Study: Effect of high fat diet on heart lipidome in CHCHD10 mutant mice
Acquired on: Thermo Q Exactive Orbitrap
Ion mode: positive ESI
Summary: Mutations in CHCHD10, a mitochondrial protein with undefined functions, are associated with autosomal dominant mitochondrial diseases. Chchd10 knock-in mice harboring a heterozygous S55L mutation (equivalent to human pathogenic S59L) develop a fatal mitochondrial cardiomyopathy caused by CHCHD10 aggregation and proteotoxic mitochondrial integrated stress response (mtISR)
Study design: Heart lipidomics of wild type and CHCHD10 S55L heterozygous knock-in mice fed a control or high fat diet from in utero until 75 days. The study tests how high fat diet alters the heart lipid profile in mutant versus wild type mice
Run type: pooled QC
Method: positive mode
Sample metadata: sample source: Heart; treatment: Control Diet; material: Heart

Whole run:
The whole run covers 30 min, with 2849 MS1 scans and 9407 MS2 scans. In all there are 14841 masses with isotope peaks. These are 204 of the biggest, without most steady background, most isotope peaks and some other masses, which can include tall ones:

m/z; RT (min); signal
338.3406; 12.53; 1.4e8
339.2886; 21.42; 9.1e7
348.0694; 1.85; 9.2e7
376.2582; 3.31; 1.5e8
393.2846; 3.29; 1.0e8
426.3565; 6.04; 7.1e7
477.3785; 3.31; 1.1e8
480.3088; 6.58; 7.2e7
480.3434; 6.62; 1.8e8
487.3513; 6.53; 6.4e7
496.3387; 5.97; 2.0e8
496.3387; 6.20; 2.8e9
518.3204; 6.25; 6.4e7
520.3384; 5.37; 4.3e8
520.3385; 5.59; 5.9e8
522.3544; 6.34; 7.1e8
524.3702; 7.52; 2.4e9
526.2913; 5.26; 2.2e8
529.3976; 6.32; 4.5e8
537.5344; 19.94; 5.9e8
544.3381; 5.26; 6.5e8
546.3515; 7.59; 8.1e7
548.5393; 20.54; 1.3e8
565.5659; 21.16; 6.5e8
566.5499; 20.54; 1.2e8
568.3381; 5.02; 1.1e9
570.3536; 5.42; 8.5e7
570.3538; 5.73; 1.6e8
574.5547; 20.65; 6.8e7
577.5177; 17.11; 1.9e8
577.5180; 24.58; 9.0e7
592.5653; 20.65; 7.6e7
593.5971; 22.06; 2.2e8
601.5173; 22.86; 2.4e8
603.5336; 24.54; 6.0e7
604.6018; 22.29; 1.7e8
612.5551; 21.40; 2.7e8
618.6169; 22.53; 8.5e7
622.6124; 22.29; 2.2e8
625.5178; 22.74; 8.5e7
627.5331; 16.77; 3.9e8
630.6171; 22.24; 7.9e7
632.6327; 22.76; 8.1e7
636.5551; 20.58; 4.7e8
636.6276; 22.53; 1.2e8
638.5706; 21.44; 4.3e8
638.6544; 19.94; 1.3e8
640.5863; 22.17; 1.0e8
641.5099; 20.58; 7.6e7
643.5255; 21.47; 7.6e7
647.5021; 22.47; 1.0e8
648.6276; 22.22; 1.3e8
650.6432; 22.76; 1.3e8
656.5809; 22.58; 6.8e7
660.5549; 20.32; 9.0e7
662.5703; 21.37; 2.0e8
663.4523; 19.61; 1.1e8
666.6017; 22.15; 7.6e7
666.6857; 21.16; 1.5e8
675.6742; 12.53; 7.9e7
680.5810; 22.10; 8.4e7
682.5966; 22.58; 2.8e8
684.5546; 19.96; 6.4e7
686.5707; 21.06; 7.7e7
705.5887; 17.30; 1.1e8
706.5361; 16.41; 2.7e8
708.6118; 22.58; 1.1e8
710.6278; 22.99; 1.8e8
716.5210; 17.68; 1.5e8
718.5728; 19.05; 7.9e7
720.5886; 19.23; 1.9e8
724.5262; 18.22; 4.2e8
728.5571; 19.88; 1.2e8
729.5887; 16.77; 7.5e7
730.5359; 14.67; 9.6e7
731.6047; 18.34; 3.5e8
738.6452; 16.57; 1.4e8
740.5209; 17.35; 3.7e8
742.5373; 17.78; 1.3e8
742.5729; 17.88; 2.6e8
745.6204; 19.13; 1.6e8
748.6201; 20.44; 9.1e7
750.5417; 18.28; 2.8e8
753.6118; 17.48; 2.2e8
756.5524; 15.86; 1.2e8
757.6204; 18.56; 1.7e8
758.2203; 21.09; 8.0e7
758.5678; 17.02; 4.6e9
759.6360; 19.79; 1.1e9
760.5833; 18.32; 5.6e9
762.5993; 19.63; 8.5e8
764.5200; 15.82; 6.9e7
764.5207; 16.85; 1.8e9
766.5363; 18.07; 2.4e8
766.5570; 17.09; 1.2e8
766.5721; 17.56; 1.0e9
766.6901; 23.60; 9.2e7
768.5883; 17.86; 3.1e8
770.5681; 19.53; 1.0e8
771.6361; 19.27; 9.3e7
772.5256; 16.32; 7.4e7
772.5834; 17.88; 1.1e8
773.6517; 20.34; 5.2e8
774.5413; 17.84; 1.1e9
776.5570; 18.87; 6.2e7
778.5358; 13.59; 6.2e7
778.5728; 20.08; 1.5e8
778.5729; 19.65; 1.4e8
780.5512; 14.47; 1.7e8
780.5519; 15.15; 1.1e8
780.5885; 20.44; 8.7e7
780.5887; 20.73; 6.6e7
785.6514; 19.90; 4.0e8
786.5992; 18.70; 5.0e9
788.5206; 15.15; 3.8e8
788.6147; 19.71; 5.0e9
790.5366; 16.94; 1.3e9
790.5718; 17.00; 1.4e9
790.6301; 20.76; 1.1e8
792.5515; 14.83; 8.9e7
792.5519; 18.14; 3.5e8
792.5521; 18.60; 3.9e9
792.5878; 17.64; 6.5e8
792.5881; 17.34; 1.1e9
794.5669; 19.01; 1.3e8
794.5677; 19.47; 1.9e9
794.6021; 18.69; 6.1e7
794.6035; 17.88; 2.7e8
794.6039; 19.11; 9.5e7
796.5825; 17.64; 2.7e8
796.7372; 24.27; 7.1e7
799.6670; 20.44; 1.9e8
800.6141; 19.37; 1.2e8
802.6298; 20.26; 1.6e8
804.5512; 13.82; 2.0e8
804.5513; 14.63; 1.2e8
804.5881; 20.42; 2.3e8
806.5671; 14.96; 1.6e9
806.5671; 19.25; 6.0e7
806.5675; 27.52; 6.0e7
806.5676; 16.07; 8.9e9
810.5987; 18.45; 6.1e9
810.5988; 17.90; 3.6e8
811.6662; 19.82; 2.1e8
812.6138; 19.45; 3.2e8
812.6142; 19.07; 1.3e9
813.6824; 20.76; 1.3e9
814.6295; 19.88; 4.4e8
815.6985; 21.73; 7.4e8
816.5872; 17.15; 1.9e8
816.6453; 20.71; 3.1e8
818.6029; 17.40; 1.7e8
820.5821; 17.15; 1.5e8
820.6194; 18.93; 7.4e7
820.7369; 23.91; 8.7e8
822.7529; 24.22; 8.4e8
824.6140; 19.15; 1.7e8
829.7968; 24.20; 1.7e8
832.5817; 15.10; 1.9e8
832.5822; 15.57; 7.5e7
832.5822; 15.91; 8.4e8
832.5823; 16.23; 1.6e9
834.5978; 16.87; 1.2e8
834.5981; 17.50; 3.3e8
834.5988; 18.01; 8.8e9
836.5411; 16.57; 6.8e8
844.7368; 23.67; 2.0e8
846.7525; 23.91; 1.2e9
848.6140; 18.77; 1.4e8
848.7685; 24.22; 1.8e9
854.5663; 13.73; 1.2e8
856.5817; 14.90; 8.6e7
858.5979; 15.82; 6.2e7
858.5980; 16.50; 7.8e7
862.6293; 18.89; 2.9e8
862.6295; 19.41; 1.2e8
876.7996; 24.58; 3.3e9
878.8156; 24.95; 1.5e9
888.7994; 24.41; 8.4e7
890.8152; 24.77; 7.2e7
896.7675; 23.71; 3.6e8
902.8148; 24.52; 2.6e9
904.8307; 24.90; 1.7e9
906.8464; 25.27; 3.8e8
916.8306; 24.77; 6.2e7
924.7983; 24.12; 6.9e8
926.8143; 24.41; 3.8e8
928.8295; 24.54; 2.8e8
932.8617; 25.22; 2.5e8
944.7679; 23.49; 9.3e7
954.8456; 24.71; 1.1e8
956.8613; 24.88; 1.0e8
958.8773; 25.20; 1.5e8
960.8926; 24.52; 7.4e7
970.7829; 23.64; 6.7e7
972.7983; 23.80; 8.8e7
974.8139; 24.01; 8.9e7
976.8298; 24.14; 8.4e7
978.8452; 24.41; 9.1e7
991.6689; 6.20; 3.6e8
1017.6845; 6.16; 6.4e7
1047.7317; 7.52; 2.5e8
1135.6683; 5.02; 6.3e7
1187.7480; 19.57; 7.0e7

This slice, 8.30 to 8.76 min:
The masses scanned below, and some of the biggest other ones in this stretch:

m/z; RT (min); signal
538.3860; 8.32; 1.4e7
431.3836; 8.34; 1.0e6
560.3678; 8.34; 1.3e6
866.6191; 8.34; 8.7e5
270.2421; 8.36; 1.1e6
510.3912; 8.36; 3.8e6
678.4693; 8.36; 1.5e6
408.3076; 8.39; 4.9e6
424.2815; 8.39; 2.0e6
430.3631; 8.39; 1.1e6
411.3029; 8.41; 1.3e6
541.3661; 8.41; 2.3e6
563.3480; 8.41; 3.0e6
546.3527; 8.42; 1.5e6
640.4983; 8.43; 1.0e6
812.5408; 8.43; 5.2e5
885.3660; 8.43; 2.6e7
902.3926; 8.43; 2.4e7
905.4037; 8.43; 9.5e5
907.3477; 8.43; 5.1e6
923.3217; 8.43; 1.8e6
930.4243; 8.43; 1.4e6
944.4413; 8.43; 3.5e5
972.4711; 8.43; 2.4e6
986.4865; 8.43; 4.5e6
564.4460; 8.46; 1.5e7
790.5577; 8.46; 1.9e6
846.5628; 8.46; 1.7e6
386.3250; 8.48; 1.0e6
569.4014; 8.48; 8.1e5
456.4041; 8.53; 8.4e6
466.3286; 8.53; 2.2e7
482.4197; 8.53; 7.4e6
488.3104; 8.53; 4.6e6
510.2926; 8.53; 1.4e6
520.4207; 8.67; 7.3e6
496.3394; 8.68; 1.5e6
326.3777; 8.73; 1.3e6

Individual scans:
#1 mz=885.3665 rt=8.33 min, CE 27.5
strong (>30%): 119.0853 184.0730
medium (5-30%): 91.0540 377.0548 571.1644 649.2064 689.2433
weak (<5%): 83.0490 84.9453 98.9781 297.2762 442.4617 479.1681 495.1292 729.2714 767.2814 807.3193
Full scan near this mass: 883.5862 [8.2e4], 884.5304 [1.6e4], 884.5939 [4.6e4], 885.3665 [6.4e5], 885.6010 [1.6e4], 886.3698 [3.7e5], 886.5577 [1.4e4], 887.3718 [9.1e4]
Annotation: Fragments with one fitting formula: 119.0853 C9H11+, 91.0540 C7H7+.

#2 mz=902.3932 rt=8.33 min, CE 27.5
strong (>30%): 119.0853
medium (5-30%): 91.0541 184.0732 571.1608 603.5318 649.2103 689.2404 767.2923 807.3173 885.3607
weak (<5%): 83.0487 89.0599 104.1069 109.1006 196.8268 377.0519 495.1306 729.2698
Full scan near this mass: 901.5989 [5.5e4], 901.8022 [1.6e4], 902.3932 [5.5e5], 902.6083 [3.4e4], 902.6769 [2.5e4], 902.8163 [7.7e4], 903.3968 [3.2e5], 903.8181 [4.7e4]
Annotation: Ion formula probably C53H62NO8P2+. This ion alone may not settle the call.
Peak formulas, by exact mass:
- 91.0541: C7H7+
- 119.0853: C9H11+
- 649.2103: C35H39O8P2+
- 689.2404: C38H43O8P2+
- 767.2923: C47H47NO5P2+•
- 807.3173: C47H53O8P2+

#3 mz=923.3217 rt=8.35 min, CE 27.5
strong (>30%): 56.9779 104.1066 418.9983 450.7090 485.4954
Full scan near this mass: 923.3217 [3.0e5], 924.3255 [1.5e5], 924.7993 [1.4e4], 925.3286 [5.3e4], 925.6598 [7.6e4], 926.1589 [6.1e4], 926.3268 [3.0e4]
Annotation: Appears at about the same time as scan 2, and the two masses fit one molecule, C53H58O8P2, as [M+NH4]+ there and [M+K]+ here. That would make the ion C53H58KO8P2+.

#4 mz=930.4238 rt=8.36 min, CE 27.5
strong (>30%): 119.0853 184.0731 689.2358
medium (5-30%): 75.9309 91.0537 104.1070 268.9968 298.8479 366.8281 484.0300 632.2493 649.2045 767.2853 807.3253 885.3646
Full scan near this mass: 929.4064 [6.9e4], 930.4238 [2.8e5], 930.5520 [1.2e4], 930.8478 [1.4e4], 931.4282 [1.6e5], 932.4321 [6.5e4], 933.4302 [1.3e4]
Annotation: Precursor loses C2H7N to 885.3646. Fragments with one fitting formula: 119.0853 C9H11+, 104.1070 C5H14NO+, 91.0537 C7H7+.

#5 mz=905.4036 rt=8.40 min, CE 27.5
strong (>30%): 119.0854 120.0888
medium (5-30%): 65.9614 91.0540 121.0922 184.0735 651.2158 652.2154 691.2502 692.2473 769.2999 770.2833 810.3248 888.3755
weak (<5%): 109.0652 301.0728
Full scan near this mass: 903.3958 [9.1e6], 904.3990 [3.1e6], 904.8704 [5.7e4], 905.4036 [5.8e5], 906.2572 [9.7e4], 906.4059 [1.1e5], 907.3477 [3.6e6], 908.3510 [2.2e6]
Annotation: Fragments with one fitting formula: 119.0854 C9H11+, 91.0540 C7H7+.

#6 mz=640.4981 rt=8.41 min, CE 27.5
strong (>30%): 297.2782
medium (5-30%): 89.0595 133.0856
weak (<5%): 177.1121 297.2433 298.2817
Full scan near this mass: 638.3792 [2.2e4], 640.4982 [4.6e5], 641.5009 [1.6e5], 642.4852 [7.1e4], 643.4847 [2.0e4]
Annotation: C33H70NO10+; most likely C33H66O10 as [M+NH4]+. No structure assigned.
Peak formulas, by exact mass:
- 89.0595: C4H9O2+
- 133.0856: C6H13O3+
- 297.2782: C19H37O2+
Ranked candidates for C33H66O10 [M+NH4]+:
- CCCCCCCCCCCCCCCCC(=O)OCCOCCOCCOCCOCCOCCOCCOCCO (in silico): 20%
- none of these: 80%

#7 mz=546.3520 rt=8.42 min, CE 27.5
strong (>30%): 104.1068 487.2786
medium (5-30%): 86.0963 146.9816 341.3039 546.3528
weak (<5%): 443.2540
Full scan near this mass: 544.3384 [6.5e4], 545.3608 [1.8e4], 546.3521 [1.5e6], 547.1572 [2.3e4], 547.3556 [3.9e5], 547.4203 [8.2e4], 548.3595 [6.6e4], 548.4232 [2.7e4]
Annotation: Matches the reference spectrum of LPC 18:0: C26H54NO7P, ion [M+Na]+.
Peak formulas, by exact mass:
- 86.0963: C5H12N+
- 104.1068: C5H14NO+
- 146.9816: C2H5NaO4P+
- 341.3039: C21H41O3+
- 443.2540: C21H41NaO6P+
- 487.2786: C23H45NaO7P+
- 546.3528: C26H54NNaO7P+ (precursor)

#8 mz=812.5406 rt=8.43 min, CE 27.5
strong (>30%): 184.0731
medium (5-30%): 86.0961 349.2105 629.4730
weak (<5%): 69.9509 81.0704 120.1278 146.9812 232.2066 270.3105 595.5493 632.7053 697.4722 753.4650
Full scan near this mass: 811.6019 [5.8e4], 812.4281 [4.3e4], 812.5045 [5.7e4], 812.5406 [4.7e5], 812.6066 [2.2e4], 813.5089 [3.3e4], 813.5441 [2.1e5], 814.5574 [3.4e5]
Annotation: [M+H]+ of C44H78NO10P; a weak lead is CCCCCC=CCC1OC1CCCCCCCC(=O)OC(COC(=O)CCCCCCCCc1oc(CCC)c(C)c1C)COP(=O)([O-])OCC[N+](C)(C)C or something close to it. Likely class: Glycerophospholipids.
Peak formulas, by exact mass:
- 86.0961: C5H12N+
- 629.4730: C32H70O9P+

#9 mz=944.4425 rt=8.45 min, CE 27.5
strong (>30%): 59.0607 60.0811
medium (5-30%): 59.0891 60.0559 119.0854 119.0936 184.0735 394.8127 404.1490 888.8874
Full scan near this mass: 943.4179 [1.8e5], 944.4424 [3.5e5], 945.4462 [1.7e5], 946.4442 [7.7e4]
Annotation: Fragments with one fitting formula: 119.0854 C9H11+, 60.0811 C3H10N+, 59.0607 C2H7N2+.

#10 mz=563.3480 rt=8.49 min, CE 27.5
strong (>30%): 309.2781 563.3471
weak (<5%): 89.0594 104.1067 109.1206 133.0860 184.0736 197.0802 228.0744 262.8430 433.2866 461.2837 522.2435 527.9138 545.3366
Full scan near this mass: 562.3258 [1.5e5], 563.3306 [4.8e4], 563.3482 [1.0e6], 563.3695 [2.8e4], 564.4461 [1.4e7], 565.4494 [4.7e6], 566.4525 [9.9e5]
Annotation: C29H52N2NaO5S+; most likely C29H52N2O5S as [M+Na]+. No structure assigned. This ion alone may not settle the call.
Peak formulas, by exact mass:
- 197.0802: C10H13O4+
- 309.2781: C20H37O2+
- 545.3366: C29H50N2NaO4S+
- 563.3471: C29H52N2NaO5S+ (precursor)

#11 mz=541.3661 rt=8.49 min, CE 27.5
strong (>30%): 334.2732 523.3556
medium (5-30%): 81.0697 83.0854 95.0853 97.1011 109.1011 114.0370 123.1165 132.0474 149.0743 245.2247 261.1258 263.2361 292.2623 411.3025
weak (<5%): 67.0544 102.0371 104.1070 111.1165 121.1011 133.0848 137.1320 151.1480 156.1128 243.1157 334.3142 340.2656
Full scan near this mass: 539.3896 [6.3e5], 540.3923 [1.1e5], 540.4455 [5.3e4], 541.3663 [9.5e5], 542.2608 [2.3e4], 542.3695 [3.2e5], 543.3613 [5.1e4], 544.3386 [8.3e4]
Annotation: Comes out with scan 10, and together they fit one molecule, C29H52N2O5S, as [M+Na]+ there and [M+H]+ here. So this ion is probably C29H53N2O5S+.
Peak formulas, by exact mass:
- 81.0697: C6H9+
- 83.0854: C6H11+
- 95.0853: C7H11+
- 97.1011: C7H13+
- 109.1011: C8H13+
- 114.0370: C5H8NS+
- 123.1165: C9H15+
- 132.0474: C5H10NOS+
- 149.0743: C5H13N2OS+
- 261.1258: C11H21N2O3S+
- 263.2361: C18H31O+
- 292.2623: C19H34NO+
- 334.2732: C21H36NO2+
- 411.3025: C23H43N2O2S+
- 523.3556: C29H51N2O4S+

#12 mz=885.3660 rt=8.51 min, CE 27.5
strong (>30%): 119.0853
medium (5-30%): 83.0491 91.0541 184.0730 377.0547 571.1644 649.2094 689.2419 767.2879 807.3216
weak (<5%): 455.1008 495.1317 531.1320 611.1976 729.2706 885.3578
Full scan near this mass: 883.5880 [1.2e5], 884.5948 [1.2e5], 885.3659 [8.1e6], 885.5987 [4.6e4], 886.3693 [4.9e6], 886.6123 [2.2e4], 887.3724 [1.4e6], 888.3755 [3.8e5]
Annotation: Elutes with scan 2, and together they fit one molecule, C53H58O8P2, as [M+NH4]+ there and [M+H]+ here. Tentatively CC(C)(c1ccccc1)c1ccc(OP2(=O)OCC3(CO2)COP(=O)(Oc2ccc(C(C)(C)c4ccccc4)cc2C(C)(C)c2ccccc2)OC3)c(C(C)(C)c2ccccc2)c1 (C53H58O8P2, [M+H]+). This scan alone may not settle the call.
Peak formulas, by exact mass:
- 83.0491: C5H7O+
- 91.0541: C7H7+
- 119.0853: C9H11+
- 377.0547: C14H19O8P2+
- 649.2094: C35H39O8P2+
- 767.2879: C44H49O8P2+
- 807.3216: C47H53O8P2+
- 885.3578: C53H59O8P2+ (precursor)
Ranked candidates for C53H58O8P2 [M+H]+:
- CC(C)(c1ccccc1)c1ccc(OP2(=O)OCC3(CO2)COP(=O)(Oc2ccc(C(C)(C)c4ccccc4)cc2C(C)(C)c2ccccc2)OC3)c(C(C)(C)c2ccccc2)c1: 52%
- none of these: 48%

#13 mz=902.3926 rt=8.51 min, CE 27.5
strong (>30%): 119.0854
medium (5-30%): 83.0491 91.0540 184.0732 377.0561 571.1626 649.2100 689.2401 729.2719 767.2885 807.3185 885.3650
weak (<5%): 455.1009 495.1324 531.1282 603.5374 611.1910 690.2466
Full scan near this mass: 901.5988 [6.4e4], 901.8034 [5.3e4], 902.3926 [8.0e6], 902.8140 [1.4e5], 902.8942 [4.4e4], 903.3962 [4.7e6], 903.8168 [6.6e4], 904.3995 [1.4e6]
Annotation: Comes out with scan 12, and the two masses fit one molecule, C53H58O8P2, as [M+H]+ there and [M+NH4]+ here. The ion is then C53H62NO8P2+.
Peak formulas, by exact mass:
- 83.0491: C5H7O+
- 91.0540: C7H7+
- 119.0854: C9H11+
- 377.0561: C21H14O5P+
- 455.1009: C20H25O8P2+
- 495.1324: C23H29O8P2+
- 571.1626: C29H33O8P2+
- 611.1910: C39H33O3P2+
- 649.2100: C35H39O8P2+
- 729.2719: C41H47O8P2+
- 767.2885: C44H49O8P2+
- 807.3185: C47H53O8P2+
- 885.3650: C53H59O8P2+

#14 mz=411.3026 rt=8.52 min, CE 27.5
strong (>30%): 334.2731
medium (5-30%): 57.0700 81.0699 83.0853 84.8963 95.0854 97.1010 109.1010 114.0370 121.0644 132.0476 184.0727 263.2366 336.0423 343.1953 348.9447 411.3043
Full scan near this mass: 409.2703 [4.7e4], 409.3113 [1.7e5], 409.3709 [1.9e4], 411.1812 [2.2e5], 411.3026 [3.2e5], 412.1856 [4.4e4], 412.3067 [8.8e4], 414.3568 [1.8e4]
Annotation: Fragments with one fitting formula: 121.0644 C8H9O+, 109.1010 C8H13+, 97.1010 C7H13+, 95.0854 C7H11+, 83.0853 C6H11+, 81.0699 C6H9+, 57.0700 C4H9+. Tentative formulas, best first: C23H43N2O2S+, score 0.13.

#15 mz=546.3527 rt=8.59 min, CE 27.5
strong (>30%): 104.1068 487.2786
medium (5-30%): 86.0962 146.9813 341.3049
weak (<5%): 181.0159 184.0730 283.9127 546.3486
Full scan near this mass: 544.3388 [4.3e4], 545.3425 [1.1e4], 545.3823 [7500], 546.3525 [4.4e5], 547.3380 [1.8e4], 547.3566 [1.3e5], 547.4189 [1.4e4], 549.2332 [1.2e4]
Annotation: [M+Na]+ of LPC 18:0, C26H54NO7P; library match, given at the level the spectrum supports.
Peak formulas, by exact mass:
- 86.0962: C5H12N+
- 104.1068: C5H14NO+
- 146.9813: C2H5NaO4P+
- 341.3049: C21H41O3+
- 487.2786: C23H45NaO7P+
- 546.3486: C26H54NNaO7P+ (precursor)

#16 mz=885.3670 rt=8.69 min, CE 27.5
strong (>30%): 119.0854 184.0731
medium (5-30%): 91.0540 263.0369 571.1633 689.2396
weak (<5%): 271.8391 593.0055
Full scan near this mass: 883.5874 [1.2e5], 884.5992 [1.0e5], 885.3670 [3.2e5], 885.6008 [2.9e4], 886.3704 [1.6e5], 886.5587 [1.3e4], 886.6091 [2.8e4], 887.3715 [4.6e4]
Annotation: This mass peaks at the same time as that of scan 2, and the two masses fit one molecule, C53H58O8P2, as [M+NH4]+ there and [M+H]+ here. Without that clue: Fragments with one fitting formula: 119.0854 C9H11+, 91.0540 C7H7+.

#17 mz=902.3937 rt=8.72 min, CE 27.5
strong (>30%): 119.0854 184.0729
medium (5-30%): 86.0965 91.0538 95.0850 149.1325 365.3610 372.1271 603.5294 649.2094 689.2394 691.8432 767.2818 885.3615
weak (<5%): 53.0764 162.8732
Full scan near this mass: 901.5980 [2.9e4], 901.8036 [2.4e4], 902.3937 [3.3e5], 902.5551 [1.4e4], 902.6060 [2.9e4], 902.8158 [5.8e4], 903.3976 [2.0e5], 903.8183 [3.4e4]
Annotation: This mass peaks at the same time as that of scan 12, and the two masses fit one molecule, C53H58O8P2, as [M+H]+ there and [M+NH4]+ here. Going by this scan only: Fragments with one fitting formula: 149.1325 C11H17+, 119.0854 C9H11+, 95.0850 C7H11+, 91.0538 C7H7+, 86.0965 C5H12N+.

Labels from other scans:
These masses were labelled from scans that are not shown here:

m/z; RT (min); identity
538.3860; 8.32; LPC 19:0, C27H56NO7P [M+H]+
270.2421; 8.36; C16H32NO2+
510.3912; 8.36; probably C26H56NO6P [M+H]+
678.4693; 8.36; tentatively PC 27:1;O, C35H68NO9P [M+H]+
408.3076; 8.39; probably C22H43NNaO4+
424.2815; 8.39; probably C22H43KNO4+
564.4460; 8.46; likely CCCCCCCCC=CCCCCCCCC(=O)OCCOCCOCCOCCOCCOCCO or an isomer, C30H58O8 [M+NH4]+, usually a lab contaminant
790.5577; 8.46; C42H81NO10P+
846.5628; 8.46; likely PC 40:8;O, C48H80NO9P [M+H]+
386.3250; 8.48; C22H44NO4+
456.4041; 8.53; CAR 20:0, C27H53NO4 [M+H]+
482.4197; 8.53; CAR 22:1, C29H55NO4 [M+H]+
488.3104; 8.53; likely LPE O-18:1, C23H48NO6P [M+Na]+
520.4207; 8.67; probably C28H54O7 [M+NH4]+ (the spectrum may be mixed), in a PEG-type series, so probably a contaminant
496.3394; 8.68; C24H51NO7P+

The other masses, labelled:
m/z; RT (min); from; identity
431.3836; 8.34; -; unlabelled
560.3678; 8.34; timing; probably [M+Na]+ of the molecule that gives 538.3860 (LPC 19:0)
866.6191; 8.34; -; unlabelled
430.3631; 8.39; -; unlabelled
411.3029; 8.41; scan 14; unlabelled
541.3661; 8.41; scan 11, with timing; probably [M+H]+ of the molecule that gives 563.3480 (C29H52N2O5S)
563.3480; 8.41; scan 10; probably C29H52N2O5S [M+Na]+
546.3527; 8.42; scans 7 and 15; putatively LPC 18:0, C26H54NO7P [M+Na]+
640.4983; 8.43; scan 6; probably C33H66O10 [M+NH4]+
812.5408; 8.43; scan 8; tentatively CCCCCC=CCC1OC1CCCCCCCC(=O)OC(COC(=O)CCCCCCCCc1oc(CCC)c(C)c1C)COP(=O)([O-])OCC[N+](C)(C)C or an isomer, C44H78NO10P [M+H]+
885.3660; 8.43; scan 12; tentatively CC(C)(c1ccccc1)c1ccc(OP2(=O)OCC3(CO2)COP(=O)(Oc2ccc(C(C)(C)c4ccccc4)cc2C(C)(C)c2ccccc2)OC3)c(C(C)(C)c2ccccc2)c1, C53H58O8P2 [M+H]+, usually a lab contaminant
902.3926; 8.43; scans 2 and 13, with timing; probably [M+NH4]+ of the molecule that gives 885.3660 (C53H58O8P2), usually a lab contaminant
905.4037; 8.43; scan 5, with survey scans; probably an isotope peak of 902.3926
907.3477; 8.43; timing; probably [M+Na]+ of the molecule that gives 885.3660 (C53H58O8P2), usually a lab contaminant
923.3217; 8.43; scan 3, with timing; probably [M+K]+ of the molecule that gives 885.3660 (C53H58O8P2), usually a lab contaminant
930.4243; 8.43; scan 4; unlabelled
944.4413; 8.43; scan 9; unlabelled
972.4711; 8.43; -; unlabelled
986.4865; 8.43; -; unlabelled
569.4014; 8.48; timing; probably [M+Na]+ of the molecule that gives 564.4460 (likely CCCCCCCCC=CCCCCCCCC(=O)OCCOCCOCCOCCOCCOCCO or an isomer), usually a lab contaminant
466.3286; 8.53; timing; probably [M+H]+ of the molecule that gives 488.3104 (likely LPE O-18:1)
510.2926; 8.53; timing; probably [M+2Na-H]+ of the molecule that gives 488.3104 (likely LPE O-18:1)
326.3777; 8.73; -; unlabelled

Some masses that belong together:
- At 8.32 min, 2 masses probably come from one molecule, LPC 19:0 (C27H56NO7P): 538.3860 [M+H]+ and 560.3678 [M+Na]+.
- At 8.41 min, 2 masses probably come from one molecule, C29H52N2O5S: 563.3480 [M+Na]+ and 541.3661 [M+H]+.
- At 8.43 min, 4 masses probably come from one molecule, tentatively CC(C)(c1ccccc1)c1ccc(OP2(=O)OCC3(CO2)COP(=O)(Oc2ccc(C(C)(C)c4ccccc4)cc2C(C)(C)c2ccccc2)OC3)c(C(C)(C)c2ccccc2)c1 (C53H58O8P2), usually a lab contaminant: 885.3660 [M+H]+, 907.3477 [M+Na]+, 902.3926 [M+NH4]+ and 923.3217 [M+K]+.
- At 8.46 min, 2 masses probably come from one molecule, likely CCCCCCCCC=CCCCCCCCC(=O)OCCOCCOCCOCCOCCOCCO or an isomer (C30H58O8), usually a lab contaminant: 564.4460 [M+NH4]+ and 569.4014 [M+Na]+.
- At 8.53 min, 3 masses probably come from one molecule, likely LPE O-18:1 (C23H48NO6P): 488.3104 [M+Na]+, 466.3286 [M+H]+ and 510.2926 [M+2Na-H]+.